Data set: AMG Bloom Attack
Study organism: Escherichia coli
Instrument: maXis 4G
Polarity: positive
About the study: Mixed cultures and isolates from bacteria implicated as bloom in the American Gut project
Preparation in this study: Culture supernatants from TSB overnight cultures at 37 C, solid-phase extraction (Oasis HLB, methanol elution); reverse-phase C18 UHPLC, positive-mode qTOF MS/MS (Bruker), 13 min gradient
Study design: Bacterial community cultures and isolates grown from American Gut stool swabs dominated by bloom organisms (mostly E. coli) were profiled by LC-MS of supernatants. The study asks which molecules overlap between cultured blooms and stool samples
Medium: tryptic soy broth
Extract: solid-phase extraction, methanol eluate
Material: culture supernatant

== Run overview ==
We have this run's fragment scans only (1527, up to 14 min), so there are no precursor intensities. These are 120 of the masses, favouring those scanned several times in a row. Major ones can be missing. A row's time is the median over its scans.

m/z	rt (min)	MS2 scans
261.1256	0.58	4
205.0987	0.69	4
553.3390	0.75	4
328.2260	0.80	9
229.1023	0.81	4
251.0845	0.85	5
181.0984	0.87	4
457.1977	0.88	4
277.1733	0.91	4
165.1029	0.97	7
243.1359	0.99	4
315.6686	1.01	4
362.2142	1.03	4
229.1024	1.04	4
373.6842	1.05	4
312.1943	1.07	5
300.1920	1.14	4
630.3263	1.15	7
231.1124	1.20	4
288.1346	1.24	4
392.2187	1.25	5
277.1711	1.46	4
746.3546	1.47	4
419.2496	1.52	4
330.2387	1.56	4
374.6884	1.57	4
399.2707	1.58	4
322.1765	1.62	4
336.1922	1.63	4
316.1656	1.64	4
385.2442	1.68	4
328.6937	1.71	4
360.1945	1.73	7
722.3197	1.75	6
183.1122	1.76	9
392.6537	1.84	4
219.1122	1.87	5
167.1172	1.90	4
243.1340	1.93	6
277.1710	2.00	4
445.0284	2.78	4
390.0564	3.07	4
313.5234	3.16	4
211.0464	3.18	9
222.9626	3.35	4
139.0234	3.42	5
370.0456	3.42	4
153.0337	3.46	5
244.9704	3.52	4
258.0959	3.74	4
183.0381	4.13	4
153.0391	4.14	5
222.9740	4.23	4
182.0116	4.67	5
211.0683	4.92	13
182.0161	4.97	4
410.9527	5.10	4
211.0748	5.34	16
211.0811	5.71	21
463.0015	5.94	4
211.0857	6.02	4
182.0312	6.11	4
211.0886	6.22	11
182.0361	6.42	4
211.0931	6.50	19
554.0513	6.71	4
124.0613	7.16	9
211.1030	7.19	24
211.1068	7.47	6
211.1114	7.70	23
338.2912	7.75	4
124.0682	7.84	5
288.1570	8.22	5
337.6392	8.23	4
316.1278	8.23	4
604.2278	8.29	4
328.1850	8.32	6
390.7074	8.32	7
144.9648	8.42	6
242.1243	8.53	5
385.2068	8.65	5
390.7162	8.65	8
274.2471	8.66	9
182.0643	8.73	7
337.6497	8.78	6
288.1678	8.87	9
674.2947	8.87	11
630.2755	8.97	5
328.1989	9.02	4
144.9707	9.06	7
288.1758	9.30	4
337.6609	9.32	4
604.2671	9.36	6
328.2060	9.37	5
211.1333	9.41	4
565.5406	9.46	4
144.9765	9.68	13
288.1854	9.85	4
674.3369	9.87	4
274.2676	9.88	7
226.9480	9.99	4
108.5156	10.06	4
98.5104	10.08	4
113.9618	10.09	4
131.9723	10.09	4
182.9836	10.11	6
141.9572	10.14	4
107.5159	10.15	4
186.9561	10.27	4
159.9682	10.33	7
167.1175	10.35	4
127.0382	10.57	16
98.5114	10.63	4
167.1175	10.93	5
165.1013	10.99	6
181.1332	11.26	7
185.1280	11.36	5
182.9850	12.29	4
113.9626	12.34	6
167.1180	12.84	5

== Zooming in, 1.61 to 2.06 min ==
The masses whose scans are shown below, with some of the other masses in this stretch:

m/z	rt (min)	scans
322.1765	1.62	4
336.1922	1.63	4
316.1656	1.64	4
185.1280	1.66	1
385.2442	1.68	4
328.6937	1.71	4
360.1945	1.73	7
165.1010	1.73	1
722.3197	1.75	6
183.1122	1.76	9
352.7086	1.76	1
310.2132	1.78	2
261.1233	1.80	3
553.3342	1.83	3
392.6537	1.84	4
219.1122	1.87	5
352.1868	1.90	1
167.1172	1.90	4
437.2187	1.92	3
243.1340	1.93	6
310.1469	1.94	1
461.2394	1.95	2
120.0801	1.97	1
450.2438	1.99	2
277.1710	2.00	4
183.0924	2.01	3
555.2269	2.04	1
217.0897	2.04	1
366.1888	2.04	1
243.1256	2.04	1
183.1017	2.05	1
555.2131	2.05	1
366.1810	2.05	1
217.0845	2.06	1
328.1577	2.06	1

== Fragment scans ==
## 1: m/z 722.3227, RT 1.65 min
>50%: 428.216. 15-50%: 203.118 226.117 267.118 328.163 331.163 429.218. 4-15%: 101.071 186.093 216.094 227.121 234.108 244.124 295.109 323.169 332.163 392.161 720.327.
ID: C32H48N7O10S+; most likely C32H47N7O10S as [M+H]+. No structure assigned.
Structure candidates for C32H47N7O10S [M+H]+, most likely first:
  CS(=O)CCC(N)C(=O)NC(Cc1ccccc1)C(=O)N1CCCC1C(=O)N1CCCC1C(=O)NC(CCC(N)=O)C(=O)NC(CO)C(=O)O (in silico), p=20%
  other, p=80%
Assigned peaks:
  101.071 C4H9N2O+
  203.118 C12H15N2O+
  226.117 C10H16N3O3+
  227.121 C11H19N2OS+

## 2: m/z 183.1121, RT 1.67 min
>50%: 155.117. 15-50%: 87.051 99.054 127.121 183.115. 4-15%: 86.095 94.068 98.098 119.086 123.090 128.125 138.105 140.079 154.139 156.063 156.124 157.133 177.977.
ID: Tentative composition C9H15N2O2+.
Assigned peaks:
  86.095 C5H12N+ (loss of C4H3NO2)
  98.098 C6H12N+ (loss of C3H3NO2)
  99.054 C4H7N2O+ (loss of C5H8O)
  123.090 C7H11N2+ (loss of C2H4O2)
  127.121 C7H15N2+ (loss of C2O2)
  155.117 C8H15N2O+ (loss of CO)
  183.115 C9H15N2O2+ precursor

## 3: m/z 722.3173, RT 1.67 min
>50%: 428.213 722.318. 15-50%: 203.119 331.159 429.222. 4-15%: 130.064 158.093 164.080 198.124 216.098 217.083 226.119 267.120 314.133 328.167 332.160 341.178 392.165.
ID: C32H48N7O10S+; most likely C32H47N7O10S as [M+H]+. No structure assigned.
Structure candidates for C32H47N7O10S [M+H]+, most likely first:
  CS(=O)CCC(N)C(=O)NC(Cc1ccccc1)C(=O)N1CCCC1C(=O)N1CCCC1C(=O)NC(CCC(N)=O)C(=O)NC(CO)C(=O)O (in silico), p=20%
  other, p=80%
Assigned peaks:
  130.064 C9H8N+
  198.124 C9H16N3O2+
  226.119 C10H16N3O3+
  722.318 C32H48N7O10S+ precursor

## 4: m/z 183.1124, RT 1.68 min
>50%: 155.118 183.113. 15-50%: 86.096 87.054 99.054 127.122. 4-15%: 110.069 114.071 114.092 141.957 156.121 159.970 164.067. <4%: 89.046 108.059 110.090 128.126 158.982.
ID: C9H15N2O2+; most likely C9H14N2O2 as [M+H]+. No structure assigned.
Assigned peaks:
  86.096 C5H12N+ (loss of C4H3NO2)
  87.054 C3H7N2O+ (loss of C6H8O)
  99.054 C4H7N2O+ (loss of C5H8O)
  114.092 C6H12NO+ (loss of C3H3NO)
  127.122 C7H15N2+ (loss of C2O2)
  155.118 C8H15N2O+ (loss of CO)
  183.113 C9H15N2O2+ precursor

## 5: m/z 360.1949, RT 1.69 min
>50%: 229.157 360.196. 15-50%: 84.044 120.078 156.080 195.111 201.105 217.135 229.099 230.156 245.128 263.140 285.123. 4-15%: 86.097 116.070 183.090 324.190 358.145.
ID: By mass alone: 116.070 C5H10NO2+, 86.097 C5H12N+. Ranked ion formulas (unconfirmed): C17H31NO5P+, score 0.26. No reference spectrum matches.

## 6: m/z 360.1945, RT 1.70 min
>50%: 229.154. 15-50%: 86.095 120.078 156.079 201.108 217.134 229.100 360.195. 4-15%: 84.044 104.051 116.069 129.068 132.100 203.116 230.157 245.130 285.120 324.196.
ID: Tentative composition C16H30N3O4S+.
Structure candidates for C16H29N3O4S [M+H]+, most likely first:
  Met-Pro-Ile, CCC(C)C(NC(=O)C1CCCN1C(=O)C(N)CCSC)C(=O)O, p=29%
  Met-Ile-Pro, CCC(C)C(NC(=O)C(N)CCSC)C(=O)N1CCCC1C(=O)O, p=11%
  Met-Pro-Leu, CSCCC(N)C(=O)N1CCCC1C(=O)NC(CC(C)C)C(=O)O, p=7%
  Met-Leu-Pro, CSCCC(N)C(=O)NC(CC(C)C)C(=O)N1CCCC1C(=O)O, p=4%
  other, p=49%
Assigned peaks:
  84.044 C4H6NO+
  86.095 C5H12N+
  104.051 C4H10NS+
  129.068 C10H9+
  229.100 C10H17N2O2S+
  229.154 C11H21N2O3+
  360.195 C16H30N3O4S+ precursor

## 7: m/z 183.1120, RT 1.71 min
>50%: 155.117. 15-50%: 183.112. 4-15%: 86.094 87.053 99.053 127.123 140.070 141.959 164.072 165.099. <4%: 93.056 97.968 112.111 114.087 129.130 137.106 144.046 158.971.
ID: Tentative composition C9H15N2O2+.
Assigned peaks:
  127.123 C7H15N2+ (loss of C2O2)
  140.070 C7H10NO2+ (loss of C2H5N)
  155.117 C8H15N2O+ (loss of CO)
  183.112 C9H15N2O2+ precursor

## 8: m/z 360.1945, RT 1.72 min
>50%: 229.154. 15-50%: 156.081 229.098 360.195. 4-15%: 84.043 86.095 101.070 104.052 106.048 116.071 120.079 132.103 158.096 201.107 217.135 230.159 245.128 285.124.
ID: Tentative composition C16H30N3O4S+.
Structure candidates for C16H29N3O4S [M+H]+, most likely first:
  Met-Pro-Ile, CCC(C)C(NC(=O)C1CCCN1C(=O)C(N)CCSC)C(=O)O, p=38%
  Met-Pro-Leu, CSCCC(N)C(=O)N1CCCC1C(=O)NC(CC(C)C)C(=O)O, p=5%
  Met-Ile-Pro, CCC(C)C(NC(=O)C(N)CCSC)C(=O)N1CCCC1C(=O)O, p=4%
  other, p=53%
Assigned peaks:
  84.043 C4H6NO+
  86.095 C5H12N+
  101.070 C4H9N2O+
  104.052 C4H10NS+
  106.048 C3H8NO3+
  116.071 C5H10NO2+
  120.079 C8H10N+
  132.103 C6H14NO2+
  156.081 C11H10N+
  158.096 C11H12N+
  201.107 C9H17N2OS+
  229.098 C10H17N2O2S+
  229.154 C11H21N2O3+
  245.128 C14H17N2O2+
  285.124 C13H21N2O3S+ (loss of C3H9NO)
  360.195 C16H30N3O4S+ precursor

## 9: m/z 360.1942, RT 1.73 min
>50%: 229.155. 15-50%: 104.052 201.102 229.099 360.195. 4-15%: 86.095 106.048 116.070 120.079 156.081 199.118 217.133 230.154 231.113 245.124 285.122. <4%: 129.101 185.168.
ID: Tentative composition C16H30N3O4S+.
Structure candidates for C16H29N3O4S [M+H]+, most likely first:
  Met-Pro-Ile, CCC(C)C(NC(=O)C1CCCN1C(=O)C(N)CCSC)C(=O)O, p=38%
  Met-Pro-Leu, CSCCC(N)C(=O)N1CCCC1C(=O)NC(CC(C)C)C(=O)O, p=6%
  other, p=56%
Assigned peaks:
  86.095 C5H12N+
  104.052 C4H10NS+
  106.048 C3H8NO3+
  116.070 C5H10NO2+
  120.079 C8H10N+
  156.081 C11H10N+
  217.133 C13H17N2O+
  229.099 C10H17N2O2S+
  229.155 C11H21N2O3+
  230.154 C15H20NO+
  360.195 C16H30N3O4S+ precursor

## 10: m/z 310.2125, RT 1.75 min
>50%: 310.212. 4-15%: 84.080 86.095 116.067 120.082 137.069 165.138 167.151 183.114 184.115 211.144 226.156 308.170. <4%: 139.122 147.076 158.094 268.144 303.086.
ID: Tentative composition C16H28N3O3+. Another ion of the same compound would help confirm this.
Assigned peaks:
  84.080 C5H10N+
  86.095 C5H12N+
  120.082 C8H10N+
  137.069 C7H9N2O+
  139.122 C8H15N2+
  147.076 C5H11N2O3+
  158.094 C11H12N+
  165.138 C10H17N2+
  183.114 C9H15N2O2+
  211.144 C11H19N2O2+ (loss of C5H9NO)
  310.212 C16H28N3O3+ precursor

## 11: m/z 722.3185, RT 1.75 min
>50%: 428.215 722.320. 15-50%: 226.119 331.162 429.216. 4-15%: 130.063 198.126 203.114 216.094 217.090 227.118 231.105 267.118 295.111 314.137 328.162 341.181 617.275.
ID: C32H48N7O10S+; most likely C32H47N7O10S as [M+H]+. No structure assigned.
Structure candidates for C32H47N7O10S [M+H]+, most likely first:
  CS(=O)CCC(N)C(=O)NC(Cc1ccccc1)C(=O)N1CCCC1C(=O)N1CCCC1C(=O)NC(CCC(N)=O)C(=O)NC(CO)C(=O)O (in silico), p=20%
  other, p=80%
Assigned peaks:
  198.126 C14H16N+
  203.114 C7H15N4O3+
  226.119 C10H16N3O3+
  722.320 C32H48N7O10S+ precursor

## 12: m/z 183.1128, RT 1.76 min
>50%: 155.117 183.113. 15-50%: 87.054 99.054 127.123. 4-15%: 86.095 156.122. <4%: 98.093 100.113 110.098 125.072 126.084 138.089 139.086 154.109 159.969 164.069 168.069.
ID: Ion formula C9H15N2O2+; adduct and structure open.
Assigned peaks:
  86.095 C5H12N+ (loss of C4H3NO2)
  87.054 C3H7N2O+ (loss of C6H8O)
  99.054 C4H7N2O+ (loss of C5H8O)
  127.123 C7H15N2+ (loss of C2O2)
  155.117 C8H15N2O+ (loss of CO)
  183.113 C9H15N2O2+ precursor

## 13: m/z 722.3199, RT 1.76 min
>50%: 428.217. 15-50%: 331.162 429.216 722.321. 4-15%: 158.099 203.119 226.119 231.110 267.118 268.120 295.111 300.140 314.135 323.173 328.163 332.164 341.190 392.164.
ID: C32H48N7O10S+; most likely C32H47N7O10S as [M+H]+. No structure assigned.
Structure candidates for C32H47N7O10S [M+H]+, most likely first:
  CS(=O)CCC(N)C(=O)NC(Cc1ccccc1)C(=O)N1CCCC1C(=O)N1CCCC1C(=O)NC(CCC(N)=O)C(=O)NC(CO)C(=O)O (in silico), p=20%
  other, p=80%
Assigned peaks:
  158.099 C8H16NS+
  226.119 C10H16N3O3+
  722.321 C32H48N7O10S+ precursor

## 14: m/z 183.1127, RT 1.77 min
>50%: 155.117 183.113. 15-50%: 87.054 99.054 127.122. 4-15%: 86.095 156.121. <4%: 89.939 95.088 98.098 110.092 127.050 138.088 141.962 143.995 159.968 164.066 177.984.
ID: Ion formula C9H15N2O2+; adduct and structure open.
Assigned peaks:
  86.095 C5H12N+ (loss of C4H3NO2)
  87.054 C3H7N2O+ (loss of C6H8O)
  99.054 C4H7N2O+ (loss of C5H8O)
  127.122 C7H15N2+ (loss of C2O2)
  155.117 C8H15N2O+ (loss of CO)
  183.113 C9H15N2O2+ precursor

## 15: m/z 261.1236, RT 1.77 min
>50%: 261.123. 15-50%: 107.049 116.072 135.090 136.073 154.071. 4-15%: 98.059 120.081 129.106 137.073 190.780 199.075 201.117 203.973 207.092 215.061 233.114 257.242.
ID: Tentative composition C14H17N2O3+.

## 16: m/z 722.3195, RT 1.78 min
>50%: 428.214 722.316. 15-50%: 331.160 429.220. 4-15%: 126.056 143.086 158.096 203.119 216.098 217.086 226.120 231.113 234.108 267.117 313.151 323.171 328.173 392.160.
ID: Tentative composition C32H48N7O10S+.
Structure candidates for C32H47N7O10S [M+H]+, most likely first:
  CS(=O)CCC(N)C(=O)NC(Cc1ccccc1)C(=O)N1CCCC1C(=O)N1CCCC1C(=O)NC(CCC(N)=O)C(=O)NC(CO)C(=O)O (in silico), p=10%
  other, p=90%
Assigned peaks:
  126.056 C6H8NO2+
  143.086 C11H11+
  158.096 C11H12N+
  231.113 C13H15N2O2+
  722.316 C32H48N7O10S+ precursor

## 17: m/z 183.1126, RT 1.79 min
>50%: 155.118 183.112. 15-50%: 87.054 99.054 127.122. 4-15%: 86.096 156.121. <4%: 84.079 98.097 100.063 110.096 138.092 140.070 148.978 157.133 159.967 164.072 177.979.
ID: Tentative composition C9H15N2O2+.
Structure candidates for C9H14N2O2 [M+H]+, most likely first:
  Cyclo(dehydroala-Leu), C=C1NC(=O)C(CC(C)C)NC1=O, p=16%
  other, p=84%
Assigned peaks:
  86.096 C5H12N+ (loss of C4H3NO2)
  87.054 C3H7N2O+ (loss of C6H8O)
  99.054 C4H7N2O+ (loss of C5H8O)
  127.122 C7H15N2+ (loss of C2O2)
  155.118 C8H15N2O+ (loss of CO)
  183.112 C9H15N2O2+ precursor

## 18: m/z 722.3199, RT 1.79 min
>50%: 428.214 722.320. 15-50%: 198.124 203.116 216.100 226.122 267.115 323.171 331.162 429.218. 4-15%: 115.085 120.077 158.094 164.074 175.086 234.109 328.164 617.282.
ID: C32H48N7O10S+; most likely C32H47N7O10S as [M+H]+. No structure assigned. A better scan would help confirm this.
Structure candidates for C32H47N7O10S [M+H]+, most likely first:
  CS(=O)CCC(N)C(=O)NC(Cc1ccccc1)C(=O)N1CCCC1C(=O)N1CCCC1C(=O)NC(CCC(N)=O)C(=O)NC(CO)C(=O)O (in silico), p=14%
  other, p=86%
Assigned peaks:
  115.085 C5H11N2O+
  120.077 C3H10N3O2+
  164.074 C6H14NO2S+
  175.086 C10H11N2O+
  198.124 C9H16N3O2+
  203.116 C12H15N2O+
  722.320 C32H48N7O10S+ precursor

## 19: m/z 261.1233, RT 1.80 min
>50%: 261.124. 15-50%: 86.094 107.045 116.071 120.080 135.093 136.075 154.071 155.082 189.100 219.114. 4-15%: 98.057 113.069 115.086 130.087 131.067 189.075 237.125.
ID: Tentative composition C14H17N2O3+.
Structure candidates for C14H16N2O3 [M+H]+, most likely first:
  cyclo(tyrosyl-prolyl), O=C1NC(Cc2ccc(O)cc2)C(=O)N2CCCC12, p=34%
  other, p=66%
Assigned peaks:
  107.045 C2H7N2O3+
  113.069 C5H9N2O+
  115.086 C5H11N2O+
  116.071 C5H10NO2+
  120.080 C8H10N+
  130.087 C6H12NO2+
  135.093 C8H11N2+
  136.075 C8H10NO+
  155.082 C7H11N2O2+
  189.100 C11H13N2O+ (loss of C3H4O2)
  219.114 C12H15N2O2+ (loss of C2H2O)
  261.124 C14H17N2O3+ precursor

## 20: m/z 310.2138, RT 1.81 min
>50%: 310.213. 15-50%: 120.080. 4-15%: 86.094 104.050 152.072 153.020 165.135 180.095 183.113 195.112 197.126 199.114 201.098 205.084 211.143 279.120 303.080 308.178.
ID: Tentative composition C16H28N3O3+. Another ion of the same compound would help confirm this.

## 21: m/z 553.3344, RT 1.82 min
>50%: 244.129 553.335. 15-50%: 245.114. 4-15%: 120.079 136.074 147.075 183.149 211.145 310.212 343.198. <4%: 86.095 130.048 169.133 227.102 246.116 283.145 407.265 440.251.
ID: Tentatively CC(C)CC(N)C(=O)N1CCCC1C(=O)NC(C(=O)N1CCCC1C(=O)NC(CCC(N)=O)C(=O)O)C(C)C or a related isomer (C26H44N6O7, [M+H]+).
Assigned peaks:
  120.079 C8H10N+
  147.075 C5H11N2O3+
  183.149 C10H19N2O+
  211.145 C11H19N2O2+
  244.129 C10H18N3O4+
  310.212 C16H28N3O3+
  553.335 C26H45N6O7+ precursor

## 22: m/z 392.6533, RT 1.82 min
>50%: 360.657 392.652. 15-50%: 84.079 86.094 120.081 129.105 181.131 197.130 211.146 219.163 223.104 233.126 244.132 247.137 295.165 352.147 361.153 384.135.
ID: By mass alone: 120.081 C8H10N+, 84.079 C5H10N+. Possible markers: 120.081 (phenylalanine immonium), 84.079 (lysine or pipecolate immonium). No confident formula. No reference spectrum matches.

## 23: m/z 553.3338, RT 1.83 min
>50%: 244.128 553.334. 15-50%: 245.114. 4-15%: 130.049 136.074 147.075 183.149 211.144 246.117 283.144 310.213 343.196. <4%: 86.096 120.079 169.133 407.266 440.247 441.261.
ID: Tentatively CC(C)CC(N)C(=O)N1CCCC1C(=O)NC(C(=O)N1CCCC1C(=O)NC(CCC(N)=O)C(=O)O)C(C)C or a related isomer (C26H44N6O7, [M+H]+).
Assigned peaks:
  130.049 C5H8NO3+
  147.075 C5H11N2O3+
  183.149 C10H19N2O+
  211.144 C11H19N2O2+
  244.128 C10H18N3O4+
  283.144 C17H19N2O2+
  553.334 C26H45N6O7+ precursor

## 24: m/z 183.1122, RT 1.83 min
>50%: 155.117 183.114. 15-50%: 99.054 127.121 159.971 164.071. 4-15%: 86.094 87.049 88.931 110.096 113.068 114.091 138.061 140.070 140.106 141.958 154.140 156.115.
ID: Tentative composition C9H15N2O2+.
Assigned peaks:
  99.054 C4H7N2O+ (loss of C5H8O)
  110.096 C7H12N+ (loss of C2H3NO2)
  114.091 C6H12NO+ (loss of C3H3NO)
  140.070 C7H10NO2+ (loss of C2H5N)
  140.106 C8H14NO+ (loss of HNCO)
  155.117 C8H15N2O+ (loss of CO)
  183.114 C9H15N2O2+ precursor

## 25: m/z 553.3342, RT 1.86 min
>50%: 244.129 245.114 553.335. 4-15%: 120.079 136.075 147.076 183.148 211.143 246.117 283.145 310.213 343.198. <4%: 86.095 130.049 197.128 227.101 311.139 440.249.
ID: Tentatively CC(C)CC(N)C(=O)N1CCCC1C(=O)NC(C(=O)N1CCCC1C(=O)NC(CCC(N)=O)C(=O)O)C(C)C or a related isomer (C26H44N6O7, [M+H]+).
Assigned peaks:
  120.079 C8H10N+
  136.075 C8H10NO+
  147.076 C5H11N2O3+
  183.148 C10H19N2O+
  211.143 C11H19N2O2+
  244.129 C10H18N3O4+
  553.335 C26H45N6O7+ precursor

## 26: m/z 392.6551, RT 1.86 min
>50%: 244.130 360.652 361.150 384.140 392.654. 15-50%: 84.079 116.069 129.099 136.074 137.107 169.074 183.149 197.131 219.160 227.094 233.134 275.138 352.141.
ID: By mass alone: 116.069 C5H10NO2+. No confident formula. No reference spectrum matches.

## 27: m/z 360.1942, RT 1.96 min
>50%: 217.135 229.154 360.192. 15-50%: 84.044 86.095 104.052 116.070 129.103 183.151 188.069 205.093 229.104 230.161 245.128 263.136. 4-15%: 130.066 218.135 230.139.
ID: By mass alone: 130.066 C9H8N+, 116.070 C5H10NO2+, 86.095 C5H12N+, 84.044 C4H6NO+. Possible markers: 84.044 (glutamate or glutamine fragment). No confident formula. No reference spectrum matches.

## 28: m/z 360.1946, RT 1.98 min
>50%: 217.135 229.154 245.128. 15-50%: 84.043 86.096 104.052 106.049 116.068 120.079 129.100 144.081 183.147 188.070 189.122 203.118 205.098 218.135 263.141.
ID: By mass alone: 144.081 C10H10N+, 106.049 C3H8NO3+, 86.096 C5H12N+. Possible markers: 86.096 (leucine or isoleucine immonium). No confident formula. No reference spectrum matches.

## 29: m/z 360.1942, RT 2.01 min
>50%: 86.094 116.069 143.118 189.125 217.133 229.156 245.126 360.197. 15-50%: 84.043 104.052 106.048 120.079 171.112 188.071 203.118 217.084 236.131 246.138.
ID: By mass alone: 116.069 C5H10NO2+, 106.048 C3H8NO3+. No confident formula. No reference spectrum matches.

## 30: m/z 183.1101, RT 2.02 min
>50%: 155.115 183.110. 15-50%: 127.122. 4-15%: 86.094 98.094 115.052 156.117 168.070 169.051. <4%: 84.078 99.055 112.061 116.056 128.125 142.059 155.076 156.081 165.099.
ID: Precursor loses CO to 155.115. By mass alone: 127.122 C7H15N2+. No confident formula. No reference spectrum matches.

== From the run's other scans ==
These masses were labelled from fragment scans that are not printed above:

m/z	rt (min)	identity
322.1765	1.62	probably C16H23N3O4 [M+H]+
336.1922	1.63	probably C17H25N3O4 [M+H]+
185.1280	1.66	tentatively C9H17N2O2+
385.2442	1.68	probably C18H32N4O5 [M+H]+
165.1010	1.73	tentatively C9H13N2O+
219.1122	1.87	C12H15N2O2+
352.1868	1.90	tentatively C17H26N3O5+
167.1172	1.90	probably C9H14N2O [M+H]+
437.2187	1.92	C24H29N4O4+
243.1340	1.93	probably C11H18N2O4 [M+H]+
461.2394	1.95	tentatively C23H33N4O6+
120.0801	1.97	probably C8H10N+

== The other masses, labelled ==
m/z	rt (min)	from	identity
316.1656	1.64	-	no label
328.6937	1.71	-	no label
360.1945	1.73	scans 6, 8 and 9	tentatively C16H30N3O4S+
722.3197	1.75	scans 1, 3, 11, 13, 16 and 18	probably C32H47N7O10S [M+H]+
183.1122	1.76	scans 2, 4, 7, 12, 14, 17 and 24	probably C9H14N2O2 [M+H]+
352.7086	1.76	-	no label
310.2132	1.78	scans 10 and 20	tentatively C16H28N3O3+
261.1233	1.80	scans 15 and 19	tentatively C14H17N2O3+
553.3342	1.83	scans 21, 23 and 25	tentatively CC(C)CC(N)C(=O)N1CCCC1C(=O)NC(C(=O)N1CCCC1C(=O)NC(CCC(N)=O)C(=O)O)C(C)C or an isomer, C26H44N6O7 [M+H]+
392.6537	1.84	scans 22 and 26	no label
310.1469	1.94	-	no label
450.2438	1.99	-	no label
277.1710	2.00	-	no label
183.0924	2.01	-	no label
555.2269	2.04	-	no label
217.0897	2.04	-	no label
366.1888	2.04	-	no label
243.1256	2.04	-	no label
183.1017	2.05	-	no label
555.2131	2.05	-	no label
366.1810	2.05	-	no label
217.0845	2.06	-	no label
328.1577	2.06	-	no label